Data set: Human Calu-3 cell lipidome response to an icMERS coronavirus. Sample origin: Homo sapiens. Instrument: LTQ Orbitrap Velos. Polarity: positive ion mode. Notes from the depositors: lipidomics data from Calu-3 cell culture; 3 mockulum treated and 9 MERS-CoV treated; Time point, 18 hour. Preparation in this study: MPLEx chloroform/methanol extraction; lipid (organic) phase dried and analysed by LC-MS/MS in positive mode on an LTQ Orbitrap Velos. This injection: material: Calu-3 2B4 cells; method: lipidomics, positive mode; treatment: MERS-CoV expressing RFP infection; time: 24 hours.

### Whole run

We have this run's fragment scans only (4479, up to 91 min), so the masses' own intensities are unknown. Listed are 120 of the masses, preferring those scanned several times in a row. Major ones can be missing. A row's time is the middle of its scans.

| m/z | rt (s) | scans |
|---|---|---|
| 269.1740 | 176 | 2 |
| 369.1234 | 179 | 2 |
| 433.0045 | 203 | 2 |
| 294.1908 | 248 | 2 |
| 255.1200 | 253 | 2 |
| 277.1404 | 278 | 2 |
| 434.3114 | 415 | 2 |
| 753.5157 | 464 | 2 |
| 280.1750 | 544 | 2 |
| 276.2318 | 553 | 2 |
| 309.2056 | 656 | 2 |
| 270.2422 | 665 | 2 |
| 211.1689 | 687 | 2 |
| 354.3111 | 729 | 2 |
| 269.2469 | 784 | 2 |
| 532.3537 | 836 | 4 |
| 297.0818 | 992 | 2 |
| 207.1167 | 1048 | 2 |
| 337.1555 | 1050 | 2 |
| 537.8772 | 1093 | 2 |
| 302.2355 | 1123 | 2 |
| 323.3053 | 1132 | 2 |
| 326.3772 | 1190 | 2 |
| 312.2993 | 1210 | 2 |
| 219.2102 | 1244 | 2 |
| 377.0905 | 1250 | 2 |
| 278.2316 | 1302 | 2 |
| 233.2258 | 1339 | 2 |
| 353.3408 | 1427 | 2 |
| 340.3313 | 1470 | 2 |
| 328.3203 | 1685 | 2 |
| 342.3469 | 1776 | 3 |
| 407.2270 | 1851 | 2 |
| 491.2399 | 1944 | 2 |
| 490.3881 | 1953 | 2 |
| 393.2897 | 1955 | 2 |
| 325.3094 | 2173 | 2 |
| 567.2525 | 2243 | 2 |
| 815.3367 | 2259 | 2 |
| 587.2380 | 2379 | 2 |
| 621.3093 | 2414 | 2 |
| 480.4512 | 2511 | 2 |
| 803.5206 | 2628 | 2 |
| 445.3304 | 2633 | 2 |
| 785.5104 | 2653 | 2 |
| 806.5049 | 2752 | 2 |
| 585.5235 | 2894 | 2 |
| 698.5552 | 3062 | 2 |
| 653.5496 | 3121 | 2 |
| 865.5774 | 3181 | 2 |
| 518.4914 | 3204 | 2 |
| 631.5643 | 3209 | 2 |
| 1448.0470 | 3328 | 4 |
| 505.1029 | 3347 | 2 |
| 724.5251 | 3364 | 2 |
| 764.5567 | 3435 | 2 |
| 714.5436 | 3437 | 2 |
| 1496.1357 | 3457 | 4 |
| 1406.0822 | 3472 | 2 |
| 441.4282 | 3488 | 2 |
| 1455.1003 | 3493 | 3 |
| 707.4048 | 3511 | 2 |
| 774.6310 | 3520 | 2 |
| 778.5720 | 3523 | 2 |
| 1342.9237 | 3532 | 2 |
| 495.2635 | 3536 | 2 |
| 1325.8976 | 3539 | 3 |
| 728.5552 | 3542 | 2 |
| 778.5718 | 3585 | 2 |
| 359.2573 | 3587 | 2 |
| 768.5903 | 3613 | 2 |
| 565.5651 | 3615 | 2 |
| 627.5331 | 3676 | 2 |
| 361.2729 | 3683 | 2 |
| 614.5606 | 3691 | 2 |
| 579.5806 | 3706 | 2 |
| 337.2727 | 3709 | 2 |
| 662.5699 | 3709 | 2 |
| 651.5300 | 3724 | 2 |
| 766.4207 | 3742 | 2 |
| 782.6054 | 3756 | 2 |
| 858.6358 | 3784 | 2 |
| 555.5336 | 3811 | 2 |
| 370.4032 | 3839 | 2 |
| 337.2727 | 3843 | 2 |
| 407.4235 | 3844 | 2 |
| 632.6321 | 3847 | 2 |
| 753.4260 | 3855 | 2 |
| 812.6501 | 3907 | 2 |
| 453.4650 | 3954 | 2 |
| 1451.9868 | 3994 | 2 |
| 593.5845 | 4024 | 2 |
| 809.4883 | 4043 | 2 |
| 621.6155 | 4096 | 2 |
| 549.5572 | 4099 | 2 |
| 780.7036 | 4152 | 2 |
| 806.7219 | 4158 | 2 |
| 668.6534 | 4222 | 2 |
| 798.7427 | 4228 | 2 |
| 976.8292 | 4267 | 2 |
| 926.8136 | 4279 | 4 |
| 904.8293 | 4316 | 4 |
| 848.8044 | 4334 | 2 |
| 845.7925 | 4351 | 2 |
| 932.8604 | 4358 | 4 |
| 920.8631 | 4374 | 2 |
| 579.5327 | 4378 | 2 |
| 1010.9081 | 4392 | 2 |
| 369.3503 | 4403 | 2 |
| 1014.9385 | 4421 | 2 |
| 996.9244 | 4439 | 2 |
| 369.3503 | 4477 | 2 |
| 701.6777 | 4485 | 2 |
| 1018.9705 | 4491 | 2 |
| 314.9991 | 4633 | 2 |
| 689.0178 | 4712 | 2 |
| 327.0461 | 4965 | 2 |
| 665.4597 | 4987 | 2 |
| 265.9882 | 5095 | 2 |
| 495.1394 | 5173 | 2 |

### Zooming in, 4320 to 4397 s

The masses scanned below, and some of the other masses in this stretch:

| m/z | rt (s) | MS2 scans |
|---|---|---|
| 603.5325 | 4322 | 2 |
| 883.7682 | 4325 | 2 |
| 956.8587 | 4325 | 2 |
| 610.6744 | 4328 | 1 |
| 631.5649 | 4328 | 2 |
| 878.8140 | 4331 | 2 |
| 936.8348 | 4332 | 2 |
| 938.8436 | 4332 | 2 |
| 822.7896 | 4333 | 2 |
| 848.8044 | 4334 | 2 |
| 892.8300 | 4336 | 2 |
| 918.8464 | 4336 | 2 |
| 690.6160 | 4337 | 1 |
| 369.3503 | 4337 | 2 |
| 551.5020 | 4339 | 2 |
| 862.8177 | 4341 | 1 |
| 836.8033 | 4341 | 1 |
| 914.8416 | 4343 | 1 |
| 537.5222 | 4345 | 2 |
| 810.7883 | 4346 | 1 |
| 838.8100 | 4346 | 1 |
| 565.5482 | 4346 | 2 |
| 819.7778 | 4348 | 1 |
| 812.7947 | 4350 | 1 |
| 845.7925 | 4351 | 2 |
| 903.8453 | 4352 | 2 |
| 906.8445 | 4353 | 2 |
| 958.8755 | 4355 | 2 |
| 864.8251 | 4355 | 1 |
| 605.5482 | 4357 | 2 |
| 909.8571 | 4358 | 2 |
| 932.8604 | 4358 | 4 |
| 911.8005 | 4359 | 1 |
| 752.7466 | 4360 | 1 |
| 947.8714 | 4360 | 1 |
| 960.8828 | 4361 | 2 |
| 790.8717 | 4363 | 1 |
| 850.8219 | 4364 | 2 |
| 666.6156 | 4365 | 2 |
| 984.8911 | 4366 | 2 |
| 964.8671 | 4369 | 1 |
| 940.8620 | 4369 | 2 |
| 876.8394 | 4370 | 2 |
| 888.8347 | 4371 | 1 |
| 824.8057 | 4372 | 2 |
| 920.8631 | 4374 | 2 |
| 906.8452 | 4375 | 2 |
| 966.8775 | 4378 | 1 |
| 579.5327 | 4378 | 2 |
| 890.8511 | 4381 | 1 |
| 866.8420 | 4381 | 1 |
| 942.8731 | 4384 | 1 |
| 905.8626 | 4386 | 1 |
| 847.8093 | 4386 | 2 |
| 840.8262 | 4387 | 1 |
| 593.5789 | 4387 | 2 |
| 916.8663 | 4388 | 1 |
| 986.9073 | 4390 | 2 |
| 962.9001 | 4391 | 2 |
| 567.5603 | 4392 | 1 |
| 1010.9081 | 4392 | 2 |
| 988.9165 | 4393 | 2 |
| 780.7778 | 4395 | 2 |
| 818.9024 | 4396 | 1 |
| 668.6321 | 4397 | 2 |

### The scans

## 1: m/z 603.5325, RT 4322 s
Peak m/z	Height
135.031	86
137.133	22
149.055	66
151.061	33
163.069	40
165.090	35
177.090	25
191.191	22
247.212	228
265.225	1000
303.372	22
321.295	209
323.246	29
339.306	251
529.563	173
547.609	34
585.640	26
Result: Best ion formula, uncertain: C39H71O4+. Some main peaks are unassigned, so the spectrum may be mixed.

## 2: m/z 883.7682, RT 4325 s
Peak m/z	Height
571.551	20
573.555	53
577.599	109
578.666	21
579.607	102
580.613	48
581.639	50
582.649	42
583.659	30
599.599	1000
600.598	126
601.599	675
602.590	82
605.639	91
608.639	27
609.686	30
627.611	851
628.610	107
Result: Ion formula C55H104NaO6+; adduct and structure open. This scan alone may not settle the call.

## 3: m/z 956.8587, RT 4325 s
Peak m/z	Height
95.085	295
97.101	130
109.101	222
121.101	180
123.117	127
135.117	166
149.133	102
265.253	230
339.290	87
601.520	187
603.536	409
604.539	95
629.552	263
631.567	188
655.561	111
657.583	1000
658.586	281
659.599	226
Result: [M+NH4]+ of TG 58:4, C61H110O6 (rule-based lipid annotation).
Peak formulas, by exact mass: 659.599: C43H79O4+; 657.583: C43H77O4+; 631.567: C41H75O4+; 629.552: C41H73O4+; 603.536: C39H71O4+; 601.520: C39H69O4+; 339.290: C21H39O3+; 265.253: C18H33O+; 149.133: C11H17+; 135.117: C10H15+; 123.117: C9H15+; 121.101: C9H13+; 109.101: C8H13+; 97.101: C7H13+; 95.085: C7H11+

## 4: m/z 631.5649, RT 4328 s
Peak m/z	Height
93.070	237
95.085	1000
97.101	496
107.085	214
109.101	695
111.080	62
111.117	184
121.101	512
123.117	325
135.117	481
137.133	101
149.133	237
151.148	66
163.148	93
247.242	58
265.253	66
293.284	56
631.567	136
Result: Ion formula C41H75O4+; adduct and structure open.
Peak formulas, by exact mass: 631.567: C41H75O4+ precursor; 293.284: C20H37O+; 265.253: C18H33O+; 247.242: C18H31+; 163.148: C12H19+; 151.148: C11H19+; 149.133: C11H17+; 137.133: C10H17+; 135.117: C10H15+; 123.117: C9H15+; 121.101: C9H13+; 111.117: C8H15+; 111.080: C7H11O+; 109.101: C8H13+; 107.085: C8H11+; 97.101: C7H13+; 95.085: C7H11+; 93.070: C7H9+

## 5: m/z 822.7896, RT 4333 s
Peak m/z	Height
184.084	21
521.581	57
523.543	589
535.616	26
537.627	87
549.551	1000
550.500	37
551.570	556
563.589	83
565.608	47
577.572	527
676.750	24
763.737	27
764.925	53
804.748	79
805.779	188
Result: Ion formula C52H104NO5+; adduct and structure open.
Peak formulas, by exact mass: 523.543: C35H71O2+

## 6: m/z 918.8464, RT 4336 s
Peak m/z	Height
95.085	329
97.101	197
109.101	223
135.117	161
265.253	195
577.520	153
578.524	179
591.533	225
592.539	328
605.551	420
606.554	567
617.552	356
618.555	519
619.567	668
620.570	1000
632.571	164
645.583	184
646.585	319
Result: [M+NH4]+ of TG 55:2, C58H108O6 (rule-based lipid annotation). Sum composition; the individual chains are not resolved.
Peak formulas, by exact mass: 645.583: C42H77O4+; 619.567: C40H75O4+; 617.552: C40H73O4+; 605.551: C39H73O4+; 591.533: C38H71O4+; 577.520: C37H69O4+; 265.253: C18H33O+; 135.117: C10H15+; 109.101: C8H13+; 97.101: C7H13+; 95.085: C7H11+

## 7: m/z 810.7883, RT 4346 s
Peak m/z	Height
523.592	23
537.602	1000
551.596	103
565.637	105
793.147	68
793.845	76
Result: Best ion formula, uncertain: C51H104NO5+. This scan alone may not settle the call.

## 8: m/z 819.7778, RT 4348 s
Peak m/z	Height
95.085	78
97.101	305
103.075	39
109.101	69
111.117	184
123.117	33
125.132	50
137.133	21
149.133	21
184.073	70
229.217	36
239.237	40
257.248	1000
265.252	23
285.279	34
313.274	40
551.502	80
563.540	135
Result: Likely formula C53H102O5 ([M+H]+, ion C53H103O5+). Class: Glycerolipids.
Peak formulas, by exact mass: 563.540: C37H71O3+; 551.502: C35H67O4+; 313.274: C19H37O3+; 257.248: C16H33O2+; 125.132: C9H17+; 111.117: C8H15+; 109.101: C8H13+; 97.101: C7H13+; 95.085: C7H11+

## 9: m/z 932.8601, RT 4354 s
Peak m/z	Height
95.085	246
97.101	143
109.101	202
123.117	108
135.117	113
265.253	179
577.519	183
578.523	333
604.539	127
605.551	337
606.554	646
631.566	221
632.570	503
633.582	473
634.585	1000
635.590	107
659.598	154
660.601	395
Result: triacylglycerol; TG 56:2; C59H110O6; [M+NH4]+.
Peak formulas, by exact mass: 659.598: C43H79O4+; 633.582: C41H77O4+; 631.566: C41H75O4+; 605.551: C39H73O4+; 577.519: C37H69O4+; 265.253: C18H33O+; 135.117: C10H15+; 123.117: C9H15+; 109.101: C8H13+; 97.101: C7H13+; 95.085: C7H11+

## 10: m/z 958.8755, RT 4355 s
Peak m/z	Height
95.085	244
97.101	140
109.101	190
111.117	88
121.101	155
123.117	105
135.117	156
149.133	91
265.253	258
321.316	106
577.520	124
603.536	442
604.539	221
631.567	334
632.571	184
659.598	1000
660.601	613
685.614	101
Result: triacylglycerol; TG 58:3; C61H112O6; [M+NH4]+.
Peak formulas, by exact mass: 685.614: C45H81O4+; 659.598: C43H79O4+; 631.567: C41H75O4+; 603.536: C39H71O4+; 577.520: C37H69O4+; 321.316: C22H41O+; 265.253: C18H33O+; 149.133: C11H17+; 135.117: C10H15+; 123.117: C9H15+; 121.101: C9H13+; 111.117: C8H15+; 109.101: C8H13+; 97.101: C7H13+; 95.085: C7H11+

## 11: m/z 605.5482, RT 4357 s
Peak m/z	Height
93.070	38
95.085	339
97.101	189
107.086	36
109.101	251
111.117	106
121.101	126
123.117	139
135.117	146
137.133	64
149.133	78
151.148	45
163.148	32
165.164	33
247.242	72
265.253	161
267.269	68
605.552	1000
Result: Ion formula C39H73O4+; adduct and structure open.
Peak formulas, by exact mass: 605.552: C39H73O4+ precursor; 267.269: C18H35O+; 265.253: C18H33O+; 247.242: C18H31+; 165.164: C12H21+; 163.148: C12H19+; 151.148: C11H19+; 149.133: C11H17+; 137.133: C10H17+; 135.117: C10H15+; 123.117: C9H15+; 121.101: C9H13+; 111.117: C8H15+; 109.101: C8H13+; 107.086: C8H11+; 97.101: C7H13+; 95.085: C7H11+; 93.070: C7H9+

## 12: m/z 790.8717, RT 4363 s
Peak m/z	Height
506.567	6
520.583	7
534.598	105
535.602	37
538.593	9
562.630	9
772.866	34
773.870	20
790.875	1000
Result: Tentatively N,N-dioctadecyloctadecan-1-amine oxide, CCCCCCCCCCCCCCCCCC[N+]([O-])(CCCCCCCCCCCCCCCCCC)CCCCCCCCCCCCCCCCCC or a related isomer (C54H111NO, [M+H]+).
Peak formulas, by exact mass: 790.875: C54H112NO+ precursor; 772.866: C54H110N+; 562.630: C39H80N+; 538.593: C36H76NO+; 534.598: C37H76N+; 520.583: C36H74N+; 506.567: C35H72N+

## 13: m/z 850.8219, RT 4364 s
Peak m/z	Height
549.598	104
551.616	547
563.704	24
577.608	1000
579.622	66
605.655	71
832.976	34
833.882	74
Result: Best ion formula, uncertain: C54H108NO5+. This scan alone may not settle the call.

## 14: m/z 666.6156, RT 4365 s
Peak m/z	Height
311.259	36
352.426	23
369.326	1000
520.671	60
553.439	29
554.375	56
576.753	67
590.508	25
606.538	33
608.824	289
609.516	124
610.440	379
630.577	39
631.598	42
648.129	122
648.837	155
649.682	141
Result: Best ion formula, uncertain: C45H80NO2+. This scan alone may not settle the call.

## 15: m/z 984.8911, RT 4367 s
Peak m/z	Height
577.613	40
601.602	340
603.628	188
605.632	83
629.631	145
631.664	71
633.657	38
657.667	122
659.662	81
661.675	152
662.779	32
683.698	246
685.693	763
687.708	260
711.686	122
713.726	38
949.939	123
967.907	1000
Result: Best ion formula, uncertain: C63H118NO6+. This scan alone may not settle the call.

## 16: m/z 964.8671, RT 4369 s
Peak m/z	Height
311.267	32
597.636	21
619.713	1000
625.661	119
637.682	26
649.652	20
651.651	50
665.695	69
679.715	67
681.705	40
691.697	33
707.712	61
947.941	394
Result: Best ion formula, uncertain: C63H114NO5+.
Peak formulas, by exact mass: 665.695: C48H89+; 619.713: C44H91+

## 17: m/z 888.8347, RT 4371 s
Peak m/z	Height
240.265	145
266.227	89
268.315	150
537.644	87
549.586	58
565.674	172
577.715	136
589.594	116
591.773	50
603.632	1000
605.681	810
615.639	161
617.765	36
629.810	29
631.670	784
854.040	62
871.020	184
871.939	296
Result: Best ion formula, uncertain: C57H110NO5+.

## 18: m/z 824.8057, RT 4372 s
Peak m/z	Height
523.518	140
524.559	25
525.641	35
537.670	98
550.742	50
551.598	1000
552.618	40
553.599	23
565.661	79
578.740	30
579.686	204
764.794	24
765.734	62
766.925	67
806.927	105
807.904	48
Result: Best ion formula, uncertain: C52H106NO5+. This scan alone may not settle the call.
Peak formulas, by exact mass: 765.734: C49H97O5+

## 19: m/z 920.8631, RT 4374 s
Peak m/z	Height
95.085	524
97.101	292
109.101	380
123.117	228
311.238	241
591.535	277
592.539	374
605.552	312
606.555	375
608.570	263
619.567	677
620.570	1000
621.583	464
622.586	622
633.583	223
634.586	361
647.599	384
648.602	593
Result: Lipid: TG 55:1 (C58H110O6, [M+NH4]+).
Peak formulas, by exact mass: 647.599: C42H79O4+; 633.583: C41H77O4+; 621.583: C40H77O4+; 619.567: C40H75O4+; 605.552: C39H73O4+; 591.535: C38H71O4+; 311.238: C22H31O+; 123.117: C9H15+; 109.101: C8H13+; 97.101: C7H13+; 95.085: C7H11+

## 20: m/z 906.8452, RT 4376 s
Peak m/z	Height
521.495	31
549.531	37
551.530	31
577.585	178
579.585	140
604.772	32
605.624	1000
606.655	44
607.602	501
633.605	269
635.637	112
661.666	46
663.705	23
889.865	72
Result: Best ion formula, uncertain: C57H112NO6+.
Peak formulas, by exact mass: 607.602: C40H79O3+; 606.655: C41H84NO+; 605.624: C41H81O2+

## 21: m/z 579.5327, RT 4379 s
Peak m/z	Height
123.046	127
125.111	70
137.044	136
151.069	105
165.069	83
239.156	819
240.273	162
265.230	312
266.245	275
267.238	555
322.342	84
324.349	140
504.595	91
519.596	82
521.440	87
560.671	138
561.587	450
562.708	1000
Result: Ion formula C37H71O4+; adduct and structure open. This scan alone may not settle the call.

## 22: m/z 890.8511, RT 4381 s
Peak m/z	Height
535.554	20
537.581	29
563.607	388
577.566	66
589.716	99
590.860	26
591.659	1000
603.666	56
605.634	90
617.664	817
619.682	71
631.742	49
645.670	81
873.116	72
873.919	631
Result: Best ion formula, uncertain: C57H112NO5+. Some main peaks are unassigned, so the spectrum may be mixed.

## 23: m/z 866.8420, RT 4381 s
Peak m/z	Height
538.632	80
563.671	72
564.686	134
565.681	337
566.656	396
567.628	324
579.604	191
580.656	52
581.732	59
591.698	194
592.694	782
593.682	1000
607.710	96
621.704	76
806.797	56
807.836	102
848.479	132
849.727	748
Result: Best ion formula, uncertain: C55H110NO5+. The selected precursor is its M+2 isotope peak.

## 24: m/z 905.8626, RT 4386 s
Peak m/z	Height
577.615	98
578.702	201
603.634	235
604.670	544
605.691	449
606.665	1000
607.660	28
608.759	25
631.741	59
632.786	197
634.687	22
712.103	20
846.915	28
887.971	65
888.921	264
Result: Best ion formula, uncertain: C57H113N2O5+. This scan alone may not settle the call.

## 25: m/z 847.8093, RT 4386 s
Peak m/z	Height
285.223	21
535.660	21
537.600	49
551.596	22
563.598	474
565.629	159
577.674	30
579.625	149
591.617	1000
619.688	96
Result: Best ion formula, uncertain: C55H107O5+. This scan alone may not settle the call. Some main peaks are unassigned, so the spectrum may be mixed.

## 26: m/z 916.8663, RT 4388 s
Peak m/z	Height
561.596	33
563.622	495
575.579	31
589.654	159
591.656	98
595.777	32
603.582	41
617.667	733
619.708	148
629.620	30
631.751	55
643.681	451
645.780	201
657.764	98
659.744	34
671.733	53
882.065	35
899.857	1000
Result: Best ion formula, uncertain: C59H114NO5+. This scan alone may not settle the call.

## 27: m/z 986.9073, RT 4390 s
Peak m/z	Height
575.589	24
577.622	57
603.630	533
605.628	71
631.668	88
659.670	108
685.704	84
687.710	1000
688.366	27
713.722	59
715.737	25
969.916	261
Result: Ion formula C63H120NO6+; adduct and structure open. This scan alone may not settle the call.

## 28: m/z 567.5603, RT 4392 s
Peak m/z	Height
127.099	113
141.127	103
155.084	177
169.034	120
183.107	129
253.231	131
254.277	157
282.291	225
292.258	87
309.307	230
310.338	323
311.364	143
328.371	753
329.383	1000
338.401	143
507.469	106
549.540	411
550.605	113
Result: Best ion formula, uncertain: C39H71N2+. This scan alone may not settle the call.

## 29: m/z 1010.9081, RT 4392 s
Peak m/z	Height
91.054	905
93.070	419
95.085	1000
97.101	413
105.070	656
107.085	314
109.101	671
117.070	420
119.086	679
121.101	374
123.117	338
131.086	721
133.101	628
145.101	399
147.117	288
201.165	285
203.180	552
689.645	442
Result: Lipid: TG 62:5 (C65H116O6, [M+NH4]+).
Peak formulas, by exact mass: 689.645: C45H85O4+; 203.180: C15H23+; 201.165: C15H21+; 147.117: C11H15+; 145.101: C11H13+; 133.101: C10H13+; 131.086: C10H11+; 123.117: C9H15+; 121.101: C9H13+; 119.086: C9H11+; 117.070: C9H9+; 109.101: C8H13+; 107.085: C8H11+; 105.070: C8H9+; 97.101: C7H13+; 95.085: C7H11+; 93.070: C7H9+; 91.054: C7H7+

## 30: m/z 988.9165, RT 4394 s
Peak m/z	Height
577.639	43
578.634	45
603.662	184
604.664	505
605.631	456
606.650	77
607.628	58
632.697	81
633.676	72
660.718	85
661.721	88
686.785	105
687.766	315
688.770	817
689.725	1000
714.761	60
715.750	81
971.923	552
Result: Best ion formula, uncertain: C63H120NO6+. The selected precursor is its M+2 isotope peak.

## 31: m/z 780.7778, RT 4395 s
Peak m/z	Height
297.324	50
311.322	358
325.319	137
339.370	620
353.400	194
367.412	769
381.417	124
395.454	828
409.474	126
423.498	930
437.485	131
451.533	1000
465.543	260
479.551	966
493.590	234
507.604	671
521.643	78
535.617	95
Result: Best ion formula, uncertain: C50H102NO4+. This scan alone may not settle the call. Some main peaks are unassigned, so the spectrum may be mixed.

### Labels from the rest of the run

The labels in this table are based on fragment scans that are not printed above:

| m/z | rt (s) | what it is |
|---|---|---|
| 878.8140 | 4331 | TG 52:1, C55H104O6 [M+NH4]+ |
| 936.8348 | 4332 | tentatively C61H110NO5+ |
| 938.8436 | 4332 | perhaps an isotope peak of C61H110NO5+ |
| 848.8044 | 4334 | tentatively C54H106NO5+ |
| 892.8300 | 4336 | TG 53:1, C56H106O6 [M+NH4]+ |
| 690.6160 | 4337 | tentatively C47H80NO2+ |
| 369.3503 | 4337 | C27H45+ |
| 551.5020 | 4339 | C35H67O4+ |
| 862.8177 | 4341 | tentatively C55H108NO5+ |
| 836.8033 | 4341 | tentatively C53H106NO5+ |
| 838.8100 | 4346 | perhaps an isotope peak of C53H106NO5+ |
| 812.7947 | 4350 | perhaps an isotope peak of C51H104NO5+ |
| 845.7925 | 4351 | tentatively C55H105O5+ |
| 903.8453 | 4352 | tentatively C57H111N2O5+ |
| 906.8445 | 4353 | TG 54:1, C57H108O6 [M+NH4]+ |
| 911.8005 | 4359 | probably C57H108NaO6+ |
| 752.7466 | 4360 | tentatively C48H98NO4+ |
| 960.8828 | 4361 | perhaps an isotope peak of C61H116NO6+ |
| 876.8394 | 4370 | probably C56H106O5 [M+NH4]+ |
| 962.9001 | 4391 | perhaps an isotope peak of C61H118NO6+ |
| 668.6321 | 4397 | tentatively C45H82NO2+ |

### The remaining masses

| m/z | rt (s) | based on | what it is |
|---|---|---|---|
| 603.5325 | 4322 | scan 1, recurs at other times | tentatively C39H71O4+ (the spectrum may be mixed) (perhaps background, or a peak's tail) |
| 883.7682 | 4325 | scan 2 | probably C55H104NaO6+ |
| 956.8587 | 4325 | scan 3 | TG 58:4, C61H110O6 [M+NH4]+ |
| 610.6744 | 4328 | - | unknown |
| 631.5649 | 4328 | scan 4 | C41H75O4+ |
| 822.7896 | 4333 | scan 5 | C52H104NO5+ |
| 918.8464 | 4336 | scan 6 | TG 55:2, C58H108O6 [M+NH4]+ |
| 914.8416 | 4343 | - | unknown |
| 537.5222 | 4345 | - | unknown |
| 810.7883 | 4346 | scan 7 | tentatively C51H104NO5+ |
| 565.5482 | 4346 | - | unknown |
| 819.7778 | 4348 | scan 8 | probably C53H102O5 [M+H]+ |
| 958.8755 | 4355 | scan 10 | TG 58:3, C61H112O6 [M+NH4]+ |
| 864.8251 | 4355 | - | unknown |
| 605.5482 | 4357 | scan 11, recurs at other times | C39H73O4+ (perhaps background, or a peak's tail) |
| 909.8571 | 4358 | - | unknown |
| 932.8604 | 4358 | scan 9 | TG 56:2, C59H110O6 [M+NH4]+ |
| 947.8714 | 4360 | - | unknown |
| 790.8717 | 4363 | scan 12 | tentatively N,N-dioctadecyloctadecan-1-amine oxide or an isomer, C54H111NO [M+H]+, usually a lab contaminant |
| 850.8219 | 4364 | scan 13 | tentatively C54H108NO5+ |
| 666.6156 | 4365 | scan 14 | tentatively C45H80NO2+ |
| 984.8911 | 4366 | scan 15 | tentatively C63H118NO6+ |
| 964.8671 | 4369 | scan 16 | tentatively C63H114NO5+ |
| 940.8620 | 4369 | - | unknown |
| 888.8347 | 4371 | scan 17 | tentatively C57H110NO5+ |
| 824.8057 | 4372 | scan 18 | tentatively C52H106NO5+ |
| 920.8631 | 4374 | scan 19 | TG 55:1, C58H110O6 [M+NH4]+ |
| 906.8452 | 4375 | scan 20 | tentatively C57H112NO6+ |
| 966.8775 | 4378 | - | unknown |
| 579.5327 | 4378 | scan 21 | probably C37H71O4+ |
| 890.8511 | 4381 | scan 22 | tentatively C57H112NO5+ (the spectrum may be mixed) |
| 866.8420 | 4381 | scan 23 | perhaps an isotope peak of C55H110NO5+ |
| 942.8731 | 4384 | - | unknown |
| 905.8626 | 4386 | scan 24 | tentatively C57H113N2O5+ |
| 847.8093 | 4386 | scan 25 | tentatively C55H107O5+ (the spectrum may be mixed) |
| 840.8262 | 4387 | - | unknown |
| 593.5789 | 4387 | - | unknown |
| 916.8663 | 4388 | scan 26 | tentatively C59H114NO5+ |
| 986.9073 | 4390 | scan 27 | probably C63H120NO6+ |
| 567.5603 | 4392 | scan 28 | tentatively C39H71N2+ |
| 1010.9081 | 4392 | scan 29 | TG 62:5, C65H116O6 [M+NH4]+ |
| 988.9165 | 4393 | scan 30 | perhaps an isotope peak of C63H120NO6+ |
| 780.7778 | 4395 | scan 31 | tentatively C50H102NO4+ (the spectrum may be mixed) |
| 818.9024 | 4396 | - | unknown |